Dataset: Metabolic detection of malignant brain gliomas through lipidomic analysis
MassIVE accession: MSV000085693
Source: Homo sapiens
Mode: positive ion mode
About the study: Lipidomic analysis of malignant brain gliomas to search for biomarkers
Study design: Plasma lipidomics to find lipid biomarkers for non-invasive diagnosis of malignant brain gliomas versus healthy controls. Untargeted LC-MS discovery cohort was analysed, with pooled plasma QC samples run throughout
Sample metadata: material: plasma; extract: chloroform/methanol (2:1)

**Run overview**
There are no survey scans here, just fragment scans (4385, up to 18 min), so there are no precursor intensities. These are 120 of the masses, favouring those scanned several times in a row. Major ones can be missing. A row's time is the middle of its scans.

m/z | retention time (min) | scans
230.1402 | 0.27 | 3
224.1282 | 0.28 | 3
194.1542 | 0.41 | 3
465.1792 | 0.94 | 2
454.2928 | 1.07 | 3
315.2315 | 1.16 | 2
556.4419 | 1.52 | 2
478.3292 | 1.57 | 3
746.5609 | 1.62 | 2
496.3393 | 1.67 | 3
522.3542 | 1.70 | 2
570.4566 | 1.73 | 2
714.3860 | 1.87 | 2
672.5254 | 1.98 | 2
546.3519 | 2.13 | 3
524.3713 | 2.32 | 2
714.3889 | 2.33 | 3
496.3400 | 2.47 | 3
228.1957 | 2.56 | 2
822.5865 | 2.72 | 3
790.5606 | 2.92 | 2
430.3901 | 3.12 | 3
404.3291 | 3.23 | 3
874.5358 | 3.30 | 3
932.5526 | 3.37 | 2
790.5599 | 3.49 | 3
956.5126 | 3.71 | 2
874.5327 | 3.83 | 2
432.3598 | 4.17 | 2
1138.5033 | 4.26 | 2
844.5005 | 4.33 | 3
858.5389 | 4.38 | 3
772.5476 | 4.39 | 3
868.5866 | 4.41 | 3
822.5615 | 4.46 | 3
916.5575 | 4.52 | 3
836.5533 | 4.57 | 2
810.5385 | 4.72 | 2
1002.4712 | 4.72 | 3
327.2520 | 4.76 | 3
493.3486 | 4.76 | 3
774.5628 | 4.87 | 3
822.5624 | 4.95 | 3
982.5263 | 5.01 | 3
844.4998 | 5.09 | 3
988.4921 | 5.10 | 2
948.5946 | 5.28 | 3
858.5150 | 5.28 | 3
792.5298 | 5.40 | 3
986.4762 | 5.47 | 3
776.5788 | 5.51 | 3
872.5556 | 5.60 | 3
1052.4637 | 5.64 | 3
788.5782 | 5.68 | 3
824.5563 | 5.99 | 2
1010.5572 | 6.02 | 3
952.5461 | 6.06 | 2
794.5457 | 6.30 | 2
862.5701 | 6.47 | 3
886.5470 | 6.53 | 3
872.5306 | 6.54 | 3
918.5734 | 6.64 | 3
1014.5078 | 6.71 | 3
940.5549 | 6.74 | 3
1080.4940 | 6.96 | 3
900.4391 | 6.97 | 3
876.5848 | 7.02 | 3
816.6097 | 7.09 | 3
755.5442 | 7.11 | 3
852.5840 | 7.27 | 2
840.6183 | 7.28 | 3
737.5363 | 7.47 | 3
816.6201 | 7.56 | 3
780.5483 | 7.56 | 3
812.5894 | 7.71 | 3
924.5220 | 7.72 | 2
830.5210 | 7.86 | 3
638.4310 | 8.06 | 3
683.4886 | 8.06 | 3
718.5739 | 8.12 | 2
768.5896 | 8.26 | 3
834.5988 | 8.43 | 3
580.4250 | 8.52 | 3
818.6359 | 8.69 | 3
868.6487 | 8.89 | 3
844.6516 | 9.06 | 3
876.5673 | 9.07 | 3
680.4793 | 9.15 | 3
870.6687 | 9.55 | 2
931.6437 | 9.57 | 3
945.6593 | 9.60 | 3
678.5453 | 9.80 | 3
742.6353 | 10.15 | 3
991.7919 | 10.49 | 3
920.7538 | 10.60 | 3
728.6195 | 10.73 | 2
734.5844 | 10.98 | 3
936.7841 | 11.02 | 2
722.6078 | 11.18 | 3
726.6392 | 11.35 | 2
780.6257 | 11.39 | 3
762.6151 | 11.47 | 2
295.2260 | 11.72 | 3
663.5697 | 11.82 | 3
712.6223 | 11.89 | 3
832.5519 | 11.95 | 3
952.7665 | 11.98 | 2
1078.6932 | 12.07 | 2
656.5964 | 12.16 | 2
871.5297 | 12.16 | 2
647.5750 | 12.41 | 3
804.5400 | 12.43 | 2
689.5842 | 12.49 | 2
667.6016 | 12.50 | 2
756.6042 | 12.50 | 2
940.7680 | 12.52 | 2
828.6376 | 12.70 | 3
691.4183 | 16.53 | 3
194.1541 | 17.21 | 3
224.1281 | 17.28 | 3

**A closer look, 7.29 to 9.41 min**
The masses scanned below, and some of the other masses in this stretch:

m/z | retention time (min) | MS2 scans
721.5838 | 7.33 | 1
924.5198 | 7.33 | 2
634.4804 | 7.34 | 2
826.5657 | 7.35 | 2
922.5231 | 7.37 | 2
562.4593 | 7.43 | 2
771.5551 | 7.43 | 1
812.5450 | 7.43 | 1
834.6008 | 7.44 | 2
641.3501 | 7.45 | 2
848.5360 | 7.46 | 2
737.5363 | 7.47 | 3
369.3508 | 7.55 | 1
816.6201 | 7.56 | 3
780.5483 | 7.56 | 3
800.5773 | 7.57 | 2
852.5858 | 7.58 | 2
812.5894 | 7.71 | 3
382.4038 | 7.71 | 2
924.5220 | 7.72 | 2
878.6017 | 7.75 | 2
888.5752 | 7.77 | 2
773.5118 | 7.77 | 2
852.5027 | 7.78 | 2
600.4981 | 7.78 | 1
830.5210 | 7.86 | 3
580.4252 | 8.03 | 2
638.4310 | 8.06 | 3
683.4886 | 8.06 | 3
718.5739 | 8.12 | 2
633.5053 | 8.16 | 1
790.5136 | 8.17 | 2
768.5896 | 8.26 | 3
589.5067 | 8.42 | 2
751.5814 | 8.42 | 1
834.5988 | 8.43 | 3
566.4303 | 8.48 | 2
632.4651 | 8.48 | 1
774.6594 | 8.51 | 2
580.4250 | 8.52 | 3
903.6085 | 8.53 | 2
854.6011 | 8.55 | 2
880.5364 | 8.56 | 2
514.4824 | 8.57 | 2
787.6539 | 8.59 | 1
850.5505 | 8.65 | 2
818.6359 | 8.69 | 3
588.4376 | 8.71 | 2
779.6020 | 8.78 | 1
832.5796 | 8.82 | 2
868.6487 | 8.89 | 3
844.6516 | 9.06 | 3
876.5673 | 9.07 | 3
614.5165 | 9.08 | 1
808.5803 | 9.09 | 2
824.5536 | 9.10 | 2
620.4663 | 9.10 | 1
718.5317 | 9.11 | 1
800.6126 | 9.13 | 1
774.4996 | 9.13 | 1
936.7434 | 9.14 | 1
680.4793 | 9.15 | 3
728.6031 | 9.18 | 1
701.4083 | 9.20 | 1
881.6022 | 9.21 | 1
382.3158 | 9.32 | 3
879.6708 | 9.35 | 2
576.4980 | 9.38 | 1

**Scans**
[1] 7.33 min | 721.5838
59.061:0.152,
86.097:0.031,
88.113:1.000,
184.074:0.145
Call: Low-mass fragments fit 88.113 C5H14N+, 59.061 C2H7N2+. Formula candidates: C39H82N2O7P+ 0.31.

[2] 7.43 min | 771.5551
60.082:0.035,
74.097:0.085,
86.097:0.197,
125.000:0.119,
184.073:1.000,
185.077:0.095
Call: Low-mass fragments fit 86.097 C5H12N+, 74.097 C4H12N+.

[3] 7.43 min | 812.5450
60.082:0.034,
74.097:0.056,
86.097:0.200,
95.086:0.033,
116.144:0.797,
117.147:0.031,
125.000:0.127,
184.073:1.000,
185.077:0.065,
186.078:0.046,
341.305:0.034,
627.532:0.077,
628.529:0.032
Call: Probably PS 38:4, C44H78NO10P, as [M+H]+. (p = 0.86).
Assigned peaks:
- 74.097: C4H12N+
- 86.097: C5H12N+
- 116.144: C7H18N+
- 125.000: C2H6O4P+

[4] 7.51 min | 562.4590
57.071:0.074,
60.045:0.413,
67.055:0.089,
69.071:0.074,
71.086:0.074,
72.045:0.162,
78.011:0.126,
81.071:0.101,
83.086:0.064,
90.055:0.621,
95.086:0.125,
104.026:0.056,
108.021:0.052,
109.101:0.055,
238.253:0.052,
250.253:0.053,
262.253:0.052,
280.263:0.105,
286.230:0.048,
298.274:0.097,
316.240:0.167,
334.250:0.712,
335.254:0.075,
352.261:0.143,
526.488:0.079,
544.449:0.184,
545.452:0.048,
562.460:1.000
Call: Best formula C31H64NO5P as [M+H]+; not identified further.
Assigned peaks:
- 57.071: C4H9+
- 60.045: C2H6NO+
- 67.055: C5H7+
- 69.071: C5H9+
- 71.086: C5H11+
- 72.045: C3H6NO+
- 81.071: C6H9+
- 83.086: C6H11+
- 90.055: C3H8NO2+
- 95.086: C7H11+
- 109.101: C8H13+
- 238.253: C16H32N+
- 250.253: C17H32N+
- 262.253: C18H32N+
- 280.263: C18H34NO+
- 298.274: C18H36NO2+
- 334.250: C17H37NO3P+
- 352.261: C17H39NO4P+
- 544.449: C31H63NO4P+
- 562.460: C31H65NO5P+ (precursor)

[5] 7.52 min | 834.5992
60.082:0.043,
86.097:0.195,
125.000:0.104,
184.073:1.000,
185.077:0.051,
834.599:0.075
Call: Lipid: PC 40:6 (C48H84NO8P, [M+H]+).
Assigned peaks:
- 60.082: C3H10N+
- 86.097: C5H12N+
- 125.000: C2H6O4P+
- 834.599: C48H85NO8P+ (precursor)

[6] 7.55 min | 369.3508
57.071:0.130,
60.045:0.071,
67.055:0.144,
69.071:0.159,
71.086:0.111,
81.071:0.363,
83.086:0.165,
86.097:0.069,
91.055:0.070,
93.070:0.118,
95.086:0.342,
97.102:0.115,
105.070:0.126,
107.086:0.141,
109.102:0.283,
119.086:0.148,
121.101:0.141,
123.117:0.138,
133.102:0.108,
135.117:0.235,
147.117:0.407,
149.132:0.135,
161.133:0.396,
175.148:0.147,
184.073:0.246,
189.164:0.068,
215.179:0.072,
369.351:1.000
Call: Level 4: C27H45+.
Assigned peaks:
- 57.071: C4H9+
- 67.055: C5H7+
- 69.071: C5H9+
- 71.086: C5H11+
- 81.071: C6H9+
- 83.086: C6H11+
- 91.055: C7H7+
- 93.070: C7H9+
- 95.086: C7H11+
- 97.102: C7H13+
- 105.070: C8H9+
- 107.086: C8H11+
- 109.102: C8H13+
- 119.086: C9H11+
- 121.101: C9H13+
- 123.117: C9H15+
- 133.102: C10H13+
- 135.117: C10H15+
- 147.117: C11H15+
- 149.132: C11H17+
- 161.133: C12H17+
- 175.148: C13H19+
- 189.164: C14H21+
- 215.179: C16H23+
- 369.351: C27H45+ (precursor)

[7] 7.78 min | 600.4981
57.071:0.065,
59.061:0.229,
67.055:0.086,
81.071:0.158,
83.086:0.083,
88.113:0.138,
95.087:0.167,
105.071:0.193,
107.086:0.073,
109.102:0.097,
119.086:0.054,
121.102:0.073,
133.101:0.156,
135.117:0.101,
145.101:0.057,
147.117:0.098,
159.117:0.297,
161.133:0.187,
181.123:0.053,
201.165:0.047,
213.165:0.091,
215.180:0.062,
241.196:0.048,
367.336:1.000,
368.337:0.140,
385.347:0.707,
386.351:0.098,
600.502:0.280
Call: Tentative composition C38H66NO4+. (p = 0.70). Likely class: Steroids and steroid derivatives.
Assigned peaks:
- 57.071: C4H9+
- 67.055: C5H7+
- 81.071: C6H9+
- 83.086: C6H11+
- 95.087: C7H11+
- 105.071: C8H9+
- 107.086: C8H11+
- 109.102: C8H13+
- 119.086: C9H11+
- 121.102: C9H13+
- 133.101: C10H13+
- 135.117: C10H15+
- 145.101: C11H13+
- 147.117: C11H15+
- 159.117: C12H15+
- 161.133: C12H17+
- 181.123: C11H17O2+
- 201.165: C15H21+
- 213.165: C16H21+
- 215.180: C16H23+
- 241.196: C18H25+
- 367.336: C27H43+
- 385.347: C27H45O+
- 600.502: C38H66NO4+ (precursor)

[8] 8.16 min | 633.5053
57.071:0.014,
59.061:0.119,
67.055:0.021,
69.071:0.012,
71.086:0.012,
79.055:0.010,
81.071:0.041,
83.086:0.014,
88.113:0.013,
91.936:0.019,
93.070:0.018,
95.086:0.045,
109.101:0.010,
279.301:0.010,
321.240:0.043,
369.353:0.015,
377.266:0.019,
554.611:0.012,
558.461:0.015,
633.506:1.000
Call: The ion is C37H70NaO6+. (p = 0.97). Likely class: Glycerolipids. Another ion of the same compound would help confirm this.
Assigned peaks:
- 57.071: C4H9+
- 67.055: C5H7+
- 69.071: C5H9+
- 71.086: C5H11+
- 79.055: C6H7+
- 81.071: C6H9+
- 83.086: C6H11+
- 93.070: C7H9+
- 95.086: C7H11+
- 109.101: C8H13+
- 321.240: C18H34NaO3+
- 377.266: C21H38NaO4+
- 633.506: C37H70NaO6+ (precursor)

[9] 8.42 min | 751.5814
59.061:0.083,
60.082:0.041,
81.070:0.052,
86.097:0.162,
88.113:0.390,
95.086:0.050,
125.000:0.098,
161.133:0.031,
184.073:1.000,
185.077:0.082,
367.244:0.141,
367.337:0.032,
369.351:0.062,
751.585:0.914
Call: Low-mass fragments fit 95.086 C7H11+, 88.113 C5H14N+, 86.097 C5H12N+, 81.070 C6H9+, 59.061 C2H7N2+.

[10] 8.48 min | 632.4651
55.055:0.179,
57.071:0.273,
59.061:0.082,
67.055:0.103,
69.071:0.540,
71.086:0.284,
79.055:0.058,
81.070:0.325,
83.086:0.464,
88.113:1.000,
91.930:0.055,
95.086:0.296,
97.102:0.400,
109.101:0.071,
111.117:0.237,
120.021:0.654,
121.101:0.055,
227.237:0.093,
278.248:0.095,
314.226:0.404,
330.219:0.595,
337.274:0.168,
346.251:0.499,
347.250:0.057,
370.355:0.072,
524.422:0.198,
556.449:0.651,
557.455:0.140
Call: Formula candidates: C34H67NO7P+ 0.60. The first would be C34H66NO7P as [M+H]+. Assuming C34H67NO7P+: fragments: 556.449 C32H63NO4P+, 524.422 C31H59NO3P+, 346.251 C18H37NO3P+, 337.274 C21H37O3+, 330.219 C17H33NO3P+, 278.248 C18H32NO+, 227.237 C15H31O+, 121.101 C9H13+, 111.117 C8H15+, 109.101 C8H13+, 97.102 C7H13+, 95.086 C7H11+, 88.113 C5H14N+, 83.086 C6H11+, 81.070 C6H9+, 79.055 C6H7+, 71.086 C5H11+, 69.071 C5H9+, 67.055 C5H7+, 57.071 C4H9+, 55.055 C4H7+.

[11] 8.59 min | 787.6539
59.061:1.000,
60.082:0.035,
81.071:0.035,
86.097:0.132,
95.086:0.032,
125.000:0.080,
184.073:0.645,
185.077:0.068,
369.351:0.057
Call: Low-mass fragments fit 86.097 C5H12N+, 59.061 C2H7N2+.

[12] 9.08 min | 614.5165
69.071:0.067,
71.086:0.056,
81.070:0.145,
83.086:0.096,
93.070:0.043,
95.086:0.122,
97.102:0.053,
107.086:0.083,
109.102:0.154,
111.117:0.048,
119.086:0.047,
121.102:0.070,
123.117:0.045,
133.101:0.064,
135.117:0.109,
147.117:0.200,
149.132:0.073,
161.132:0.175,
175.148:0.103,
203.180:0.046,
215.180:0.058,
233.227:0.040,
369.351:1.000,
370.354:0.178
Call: C39H68NO4+; most likely C39H64O4 as [M+NH4]+. No structure assigned. (p = 0.86).
Assigned peaks:
- 69.071: C5H9+
- 71.086: C5H11+
- 81.070: C6H9+
- 83.086: C6H11+
- 93.070: C7H9+
- 95.086: C7H11+
- 97.102: C7H13+
- 107.086: C8H11+
- 109.102: C8H13+
- 111.117: C8H15+
- 119.086: C9H11+
- 121.102: C9H13+
- 123.117: C9H15+
- 133.101: C10H13+
- 135.117: C10H15+
- 147.117: C11H15+
- 149.132: C11H17+
- 161.132: C12H17+
- 175.148: C13H19+
- 203.180: C15H23+
- 215.180: C16H23+
- 233.227: C17H29+
- 369.351: C27H45+

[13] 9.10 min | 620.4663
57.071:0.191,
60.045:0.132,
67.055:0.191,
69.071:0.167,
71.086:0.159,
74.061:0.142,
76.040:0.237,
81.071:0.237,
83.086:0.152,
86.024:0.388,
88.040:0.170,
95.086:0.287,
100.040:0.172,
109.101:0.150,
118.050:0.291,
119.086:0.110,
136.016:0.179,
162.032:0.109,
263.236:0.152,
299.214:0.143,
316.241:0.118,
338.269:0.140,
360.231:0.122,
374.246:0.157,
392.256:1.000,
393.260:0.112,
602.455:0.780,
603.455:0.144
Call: Formula candidates: C33H67NO7P+ 0.86. The first would be C33H66NO7P as [M+H]+. Assuming C33H67NO7P+: fragments: 602.455 C33H65NO6P+, 392.256 C19H39NO5P+, 374.246 C19H37NO4P+, 360.231 C18H35NO4P+, 338.269 C20H36NO3+, 263.236 C18H31O+, 162.032 C5H9NO3P+, 136.016 C3H7NO3P+, 119.086 C9H11+, 118.050 C4H8NO3+, 109.101 C8H13+, 100.040 C4H6NO2+, 95.086 C7H11+, 88.040 C3H6NO2+, 86.024 C3H4NO2+, 83.086 C6H11+, 81.071 C6H9+, 76.040 C2H6NO2+, 74.061 C3H8NO+, 71.086 C5H11+, 69.071 C5H9+, 67.055 C5H7+, 60.045 C2H6NO+, 57.071 C4H9+.

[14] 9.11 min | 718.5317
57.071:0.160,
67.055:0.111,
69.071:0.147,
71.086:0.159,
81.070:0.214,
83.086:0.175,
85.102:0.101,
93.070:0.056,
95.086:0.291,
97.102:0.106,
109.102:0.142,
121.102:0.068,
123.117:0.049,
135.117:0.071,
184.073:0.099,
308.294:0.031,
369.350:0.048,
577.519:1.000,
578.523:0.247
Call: Formula only (level 4): ion C39H77NO8P+; adduct uncertain.
Assigned peaks:
- 57.071: C4H9+
- 67.055: C5H7+
- 69.071: C5H9+
- 71.086: C5H11+
- 81.070: C6H9+
- 83.086: C6H11+
- 85.102: C6H13+
- 93.070: C7H9+
- 95.086: C7H11+
- 97.102: C7H13+
- 109.102: C8H13+
- 121.102: C9H13+
- 123.117: C9H15+
- 135.117: C10H15+
- 369.350: C27H45+
- 577.519: C37H69O4+

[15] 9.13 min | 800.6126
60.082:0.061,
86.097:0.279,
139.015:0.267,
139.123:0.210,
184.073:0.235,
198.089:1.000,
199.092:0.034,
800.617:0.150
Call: [M]+ of C45H87NO8P; a weak lead is CCCCCCCCC=CCCCCCCCC(=O)OCC(COP(=O)(OC)OCC[N+](C)(C)C)OC(=O)CCCCCCCC=CCCCCCCCC or something close to it. (p = 0.59). Likely class: Glycerophospholipids.
Assigned peaks:
- 60.082: C3H10N+
- 86.097: C5H12N+
- 139.015: C3H8O4P+
- 198.089: C6H17NO4P+
- 800.617: C45H87NO8P+ (precursor)

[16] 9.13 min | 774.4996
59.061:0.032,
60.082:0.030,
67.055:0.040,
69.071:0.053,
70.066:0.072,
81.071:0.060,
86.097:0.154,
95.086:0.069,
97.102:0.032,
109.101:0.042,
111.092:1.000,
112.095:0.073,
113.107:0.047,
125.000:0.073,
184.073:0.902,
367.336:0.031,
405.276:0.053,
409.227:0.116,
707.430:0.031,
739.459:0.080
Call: Low-mass fragments fit 111.092 C6H11N2+, 95.086 C7H11+, 86.097 C5H12N+, 81.071 C6H9+, 70.066 C4H8N+, 69.071 C5H9+.

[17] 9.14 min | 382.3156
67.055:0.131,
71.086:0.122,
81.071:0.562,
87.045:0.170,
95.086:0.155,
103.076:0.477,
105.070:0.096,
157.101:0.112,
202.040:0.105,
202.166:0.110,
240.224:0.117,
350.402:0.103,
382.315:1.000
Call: Low-mass fragments fit 105.070 C8H9+, 95.086 C7H11+, 87.045 C4H7O2+, 81.071 C6H9+, 71.086 C5H11+, 67.055 C5H7+.

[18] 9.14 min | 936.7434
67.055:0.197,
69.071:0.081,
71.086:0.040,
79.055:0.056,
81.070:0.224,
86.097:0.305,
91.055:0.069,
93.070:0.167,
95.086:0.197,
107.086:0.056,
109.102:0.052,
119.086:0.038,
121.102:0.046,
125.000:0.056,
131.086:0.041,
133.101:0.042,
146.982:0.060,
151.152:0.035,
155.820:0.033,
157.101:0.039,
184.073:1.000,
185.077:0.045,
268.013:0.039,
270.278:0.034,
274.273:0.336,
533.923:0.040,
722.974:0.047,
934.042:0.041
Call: Low-mass fragments fit 109.102 C8H13+, 107.086 C8H11+, 95.086 C7H11+, 93.070 C7H9+, 91.055 C7H7+, 86.097 C5H12N+, 81.070 C6H9+, 79.055 C6H7+, 69.071 C5H9+, 67.055 C5H7+.

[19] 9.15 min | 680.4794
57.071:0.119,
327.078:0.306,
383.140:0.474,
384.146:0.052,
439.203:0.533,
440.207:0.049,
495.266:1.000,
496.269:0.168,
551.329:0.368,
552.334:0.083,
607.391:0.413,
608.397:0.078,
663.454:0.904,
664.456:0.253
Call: Likely Tris(2,4-di-tert-butylphenyl)phosphate, CC(C)(C)c1ccc(OP(=O)(Oc2ccc(C(C)(C)C)cc2C(C)(C)C)Oc2ccc(C(C)(C)C)cc2C(C)(C)C)c(C(C)(C)C)c1 (C42H63O4P, [M+NH4]+). (p = 0.86). Likely class: Organic phosphoric acids and derivatives.
Possible structures for C42H63O4P [M+NH4]+ (probability):
- Tris(2,4-di-tert-butylphenyl)phosphate, CC(C)(C)c1ccc(OP(=O)(Oc2ccc(C(C)(C)C)cc2C(C)(C)C)Oc2ccc(C(C)(C)C)cc2C(C)(C)C)c(C(C)(C)C)c1 (86%)
- not listed (14%)
Assigned peaks:
- 57.071: C4H9+ (*C(C)(C)C)
- 327.078: C18H16O4P+
- 383.140: C22H24O4P+
- 439.203: C26H32O4P+
- 495.266: C30H40O4P+
- 551.329: C34H48O4P+
- 607.391: C38H56O4P+
- 663.454: C42H64O4P+

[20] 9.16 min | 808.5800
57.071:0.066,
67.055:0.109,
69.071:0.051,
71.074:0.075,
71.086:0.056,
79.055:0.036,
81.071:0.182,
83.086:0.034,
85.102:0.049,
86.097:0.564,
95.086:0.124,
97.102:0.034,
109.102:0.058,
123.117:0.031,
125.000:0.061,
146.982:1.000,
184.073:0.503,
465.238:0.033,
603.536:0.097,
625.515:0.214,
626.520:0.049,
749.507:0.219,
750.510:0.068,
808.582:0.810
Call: Tentative composition C44H84NNaO8P+. (p = 0.77). Likely class: Glycerophospholipids.
Assigned peaks:
- 57.071: C4H9+
- 67.055: C5H7+
- 69.071: C5H9+
- 71.086: C5H11+
- 81.071: C6H9+
- 85.102: C6H13+
- 86.097: C5H12N+
- 95.086: C7H11+
- 109.102: C8H13+
- 146.982: C2H5NaO4P+
- 749.507: C41H75NaO8P+
- 808.582: C44H84NNaO8P+ (precursor)

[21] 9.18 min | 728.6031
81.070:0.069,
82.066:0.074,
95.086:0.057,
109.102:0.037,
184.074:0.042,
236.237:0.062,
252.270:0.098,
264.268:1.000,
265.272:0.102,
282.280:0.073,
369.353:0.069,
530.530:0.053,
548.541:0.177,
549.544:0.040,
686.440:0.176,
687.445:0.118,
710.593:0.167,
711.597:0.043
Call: The fragments point to hexosylceramide: HexCer 18:1;O2/18:0, C42H81NO8, [M+H]+.
Assigned peaks:
- 81.070: C6H9+
- 82.066: C5H8N+
- 95.086: C7H11+
- 236.237: C16H30N+
- 252.270: C17H34N+
- 264.268: C18H34N+
- 282.280: C18H36NO+
- 369.353: C27H45+
- 530.530: C36H68NO+
- 548.541: C36H70NO2+
- 710.593: C42H80NO7+

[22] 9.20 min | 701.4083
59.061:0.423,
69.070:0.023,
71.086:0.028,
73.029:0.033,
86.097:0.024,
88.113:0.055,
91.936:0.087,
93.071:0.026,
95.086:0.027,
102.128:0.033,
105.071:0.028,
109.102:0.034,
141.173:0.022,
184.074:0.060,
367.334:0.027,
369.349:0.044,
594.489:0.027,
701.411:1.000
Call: Comes out with scan 19, and together they fit one molecule, C42H63O4P, as [M+NH4]+ there and [M+K]+ here. So this ion is probably C42H63KO4P+.

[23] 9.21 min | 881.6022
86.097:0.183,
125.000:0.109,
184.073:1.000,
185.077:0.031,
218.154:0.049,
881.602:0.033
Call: Tentatively the lipid PC 40:7;O2 (C48H82NO10P, [M+NH4]+). (p = 0.58).
Assigned peaks:
- 86.097: C5H12N+
- 125.000: C2H6O4P+
- 218.154: C14H20NO+
- 881.602: C48H86N2O10P+ (precursor)

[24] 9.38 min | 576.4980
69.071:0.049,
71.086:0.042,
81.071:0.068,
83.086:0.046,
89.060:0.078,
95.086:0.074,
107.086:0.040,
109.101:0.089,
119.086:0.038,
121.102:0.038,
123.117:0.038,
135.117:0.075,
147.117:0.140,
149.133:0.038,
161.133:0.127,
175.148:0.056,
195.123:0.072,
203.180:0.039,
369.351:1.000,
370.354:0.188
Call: C36H66NO4+; most likely C36H62O4 as [M+NH4]+. No structure assigned. (p = 0.96). Likely class: Steroids and steroid derivatives.
Possible structures for C36H62O4 [M+NH4]+ (probability):
- CC(C)CCCC(C)C1CCC2C3CC=C4CC(OC(=O)OCCCCCCCCO)CCC4(C)C3CCC12C (6%)
- CC(C)CCCC(C)C1CCC2C3CC=C4CC(OCCCC(=O)OC(C)(C)CCO)CCC4(C)C3CCC12C (3%)
- CCCCOCCOCCC(=O)OC1CCC2(C)C(=CCC3C2CCC2(C)C(C(C)CCCC(C)C)CCC32)C1 (in silico) (3%)
- not listed (88%)
Assigned peaks:
- 69.071: C5H9+
- 71.086: C5H11+
- 81.071: C6H9+
- 83.086: C6H11+
- 95.086: C7H11+
- 107.086: C8H11+
- 109.101: C8H13+
- 135.117: C10H15+
- 147.117: C11H15+
- 161.133: C12H17+
- 175.148: C13H19+
- 369.351: C27H45+

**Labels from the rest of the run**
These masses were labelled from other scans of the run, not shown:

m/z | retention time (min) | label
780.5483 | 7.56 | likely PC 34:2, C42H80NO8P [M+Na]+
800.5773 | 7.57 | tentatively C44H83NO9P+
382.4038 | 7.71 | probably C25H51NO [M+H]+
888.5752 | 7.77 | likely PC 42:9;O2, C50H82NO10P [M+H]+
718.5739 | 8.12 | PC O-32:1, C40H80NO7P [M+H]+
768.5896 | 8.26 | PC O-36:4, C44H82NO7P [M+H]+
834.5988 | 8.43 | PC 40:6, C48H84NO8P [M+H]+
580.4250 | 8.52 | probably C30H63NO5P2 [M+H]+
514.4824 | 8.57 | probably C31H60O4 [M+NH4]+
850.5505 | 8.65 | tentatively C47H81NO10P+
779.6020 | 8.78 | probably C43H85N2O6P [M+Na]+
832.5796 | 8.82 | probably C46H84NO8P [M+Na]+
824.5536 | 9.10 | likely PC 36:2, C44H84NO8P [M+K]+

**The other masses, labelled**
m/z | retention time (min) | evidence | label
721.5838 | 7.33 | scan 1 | not assigned
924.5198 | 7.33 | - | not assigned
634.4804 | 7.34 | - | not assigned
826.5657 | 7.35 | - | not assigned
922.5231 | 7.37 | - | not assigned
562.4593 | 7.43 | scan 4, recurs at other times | probably C31H64NO5P [M+H]+ (perhaps background, or a peak's tail)
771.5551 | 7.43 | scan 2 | not assigned
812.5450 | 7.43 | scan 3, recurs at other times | likely PS 38:4, C44H78NO10P [M+H]+ (perhaps background, or a peak's tail)
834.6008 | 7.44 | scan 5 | PC 40:6, C48H84NO8P [M+H]+
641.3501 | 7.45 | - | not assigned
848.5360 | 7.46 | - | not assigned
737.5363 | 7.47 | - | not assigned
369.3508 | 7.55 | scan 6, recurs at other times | C27H45+ (perhaps background, or a peak's tail)
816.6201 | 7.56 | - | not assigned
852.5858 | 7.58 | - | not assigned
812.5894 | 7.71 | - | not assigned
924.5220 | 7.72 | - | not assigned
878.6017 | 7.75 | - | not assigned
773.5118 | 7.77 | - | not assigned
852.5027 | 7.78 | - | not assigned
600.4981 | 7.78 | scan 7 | tentatively C38H66NO4+
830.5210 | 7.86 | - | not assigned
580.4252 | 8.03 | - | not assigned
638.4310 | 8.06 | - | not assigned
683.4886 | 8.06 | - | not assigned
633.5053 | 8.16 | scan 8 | probably C37H70NaO6+
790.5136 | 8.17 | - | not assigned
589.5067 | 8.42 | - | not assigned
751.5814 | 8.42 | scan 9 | not assigned
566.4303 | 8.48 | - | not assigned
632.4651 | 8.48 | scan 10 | not assigned
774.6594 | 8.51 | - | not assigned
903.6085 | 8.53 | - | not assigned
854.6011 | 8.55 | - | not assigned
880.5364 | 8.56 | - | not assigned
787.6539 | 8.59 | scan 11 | not assigned
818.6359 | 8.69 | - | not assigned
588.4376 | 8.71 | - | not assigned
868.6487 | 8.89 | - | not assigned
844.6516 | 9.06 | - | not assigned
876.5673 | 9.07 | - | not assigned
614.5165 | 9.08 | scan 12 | probably C39H64O4 [M+NH4]+
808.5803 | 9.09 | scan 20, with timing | probably [M+Na]+ of the molecule that gives 824.5536 (likely PC 36:2)
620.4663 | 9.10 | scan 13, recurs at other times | not assigned (perhaps background, or a peak's tail)
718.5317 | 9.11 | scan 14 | C39H77NO8P+
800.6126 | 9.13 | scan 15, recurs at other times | tentatively CCCCCCCCC=CCCCCCCCC(=O)OCC(COP(=O)(OC)OCC[N+](C)(C)C)OC(=O)CCCCCCCC=CCCCCCCCC or an isomer, C45H87NO8P [M]+ (perhaps background, or a peak's tail)
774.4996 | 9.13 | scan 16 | not assigned
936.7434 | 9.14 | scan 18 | not assigned
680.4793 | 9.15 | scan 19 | likely Tris(2,4-di-tert-butylphenyl)phosphate, C42H63O4P [M+NH4]+, usually a lab contaminant
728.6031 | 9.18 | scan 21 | HexCer 18:1;O2/18:0, C42H81NO8 [M+H]+
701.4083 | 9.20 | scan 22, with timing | probably [M+K]+ of the molecule that gives 680.4793 (likely Tris(2,4-di-tert-butylphenyl)phosphate), usually a lab contaminant
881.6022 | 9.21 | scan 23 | tentatively PC 40:7;O2, C48H82NO10P [M+NH4]+
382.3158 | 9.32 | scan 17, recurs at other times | not assigned (perhaps background, or a peak's tail)
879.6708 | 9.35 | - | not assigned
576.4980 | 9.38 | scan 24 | probably C36H62O4 [M+NH4]+

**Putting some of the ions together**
- At 9.10 min, 2 masses probably come from one molecule, likely PC 36:2 (C44H84NO8P): 824.5536 [M+K]+ and 808.5803 [M+Na]+.
- At 9.15 min, 2 masses probably come from one molecule, likely Tris(2,4-di-tert-butylphenyl)phosphate (C42H63O4P), usually a lab contaminant: 680.4793 [M+NH4]+ and 701.4083 [M+K]+.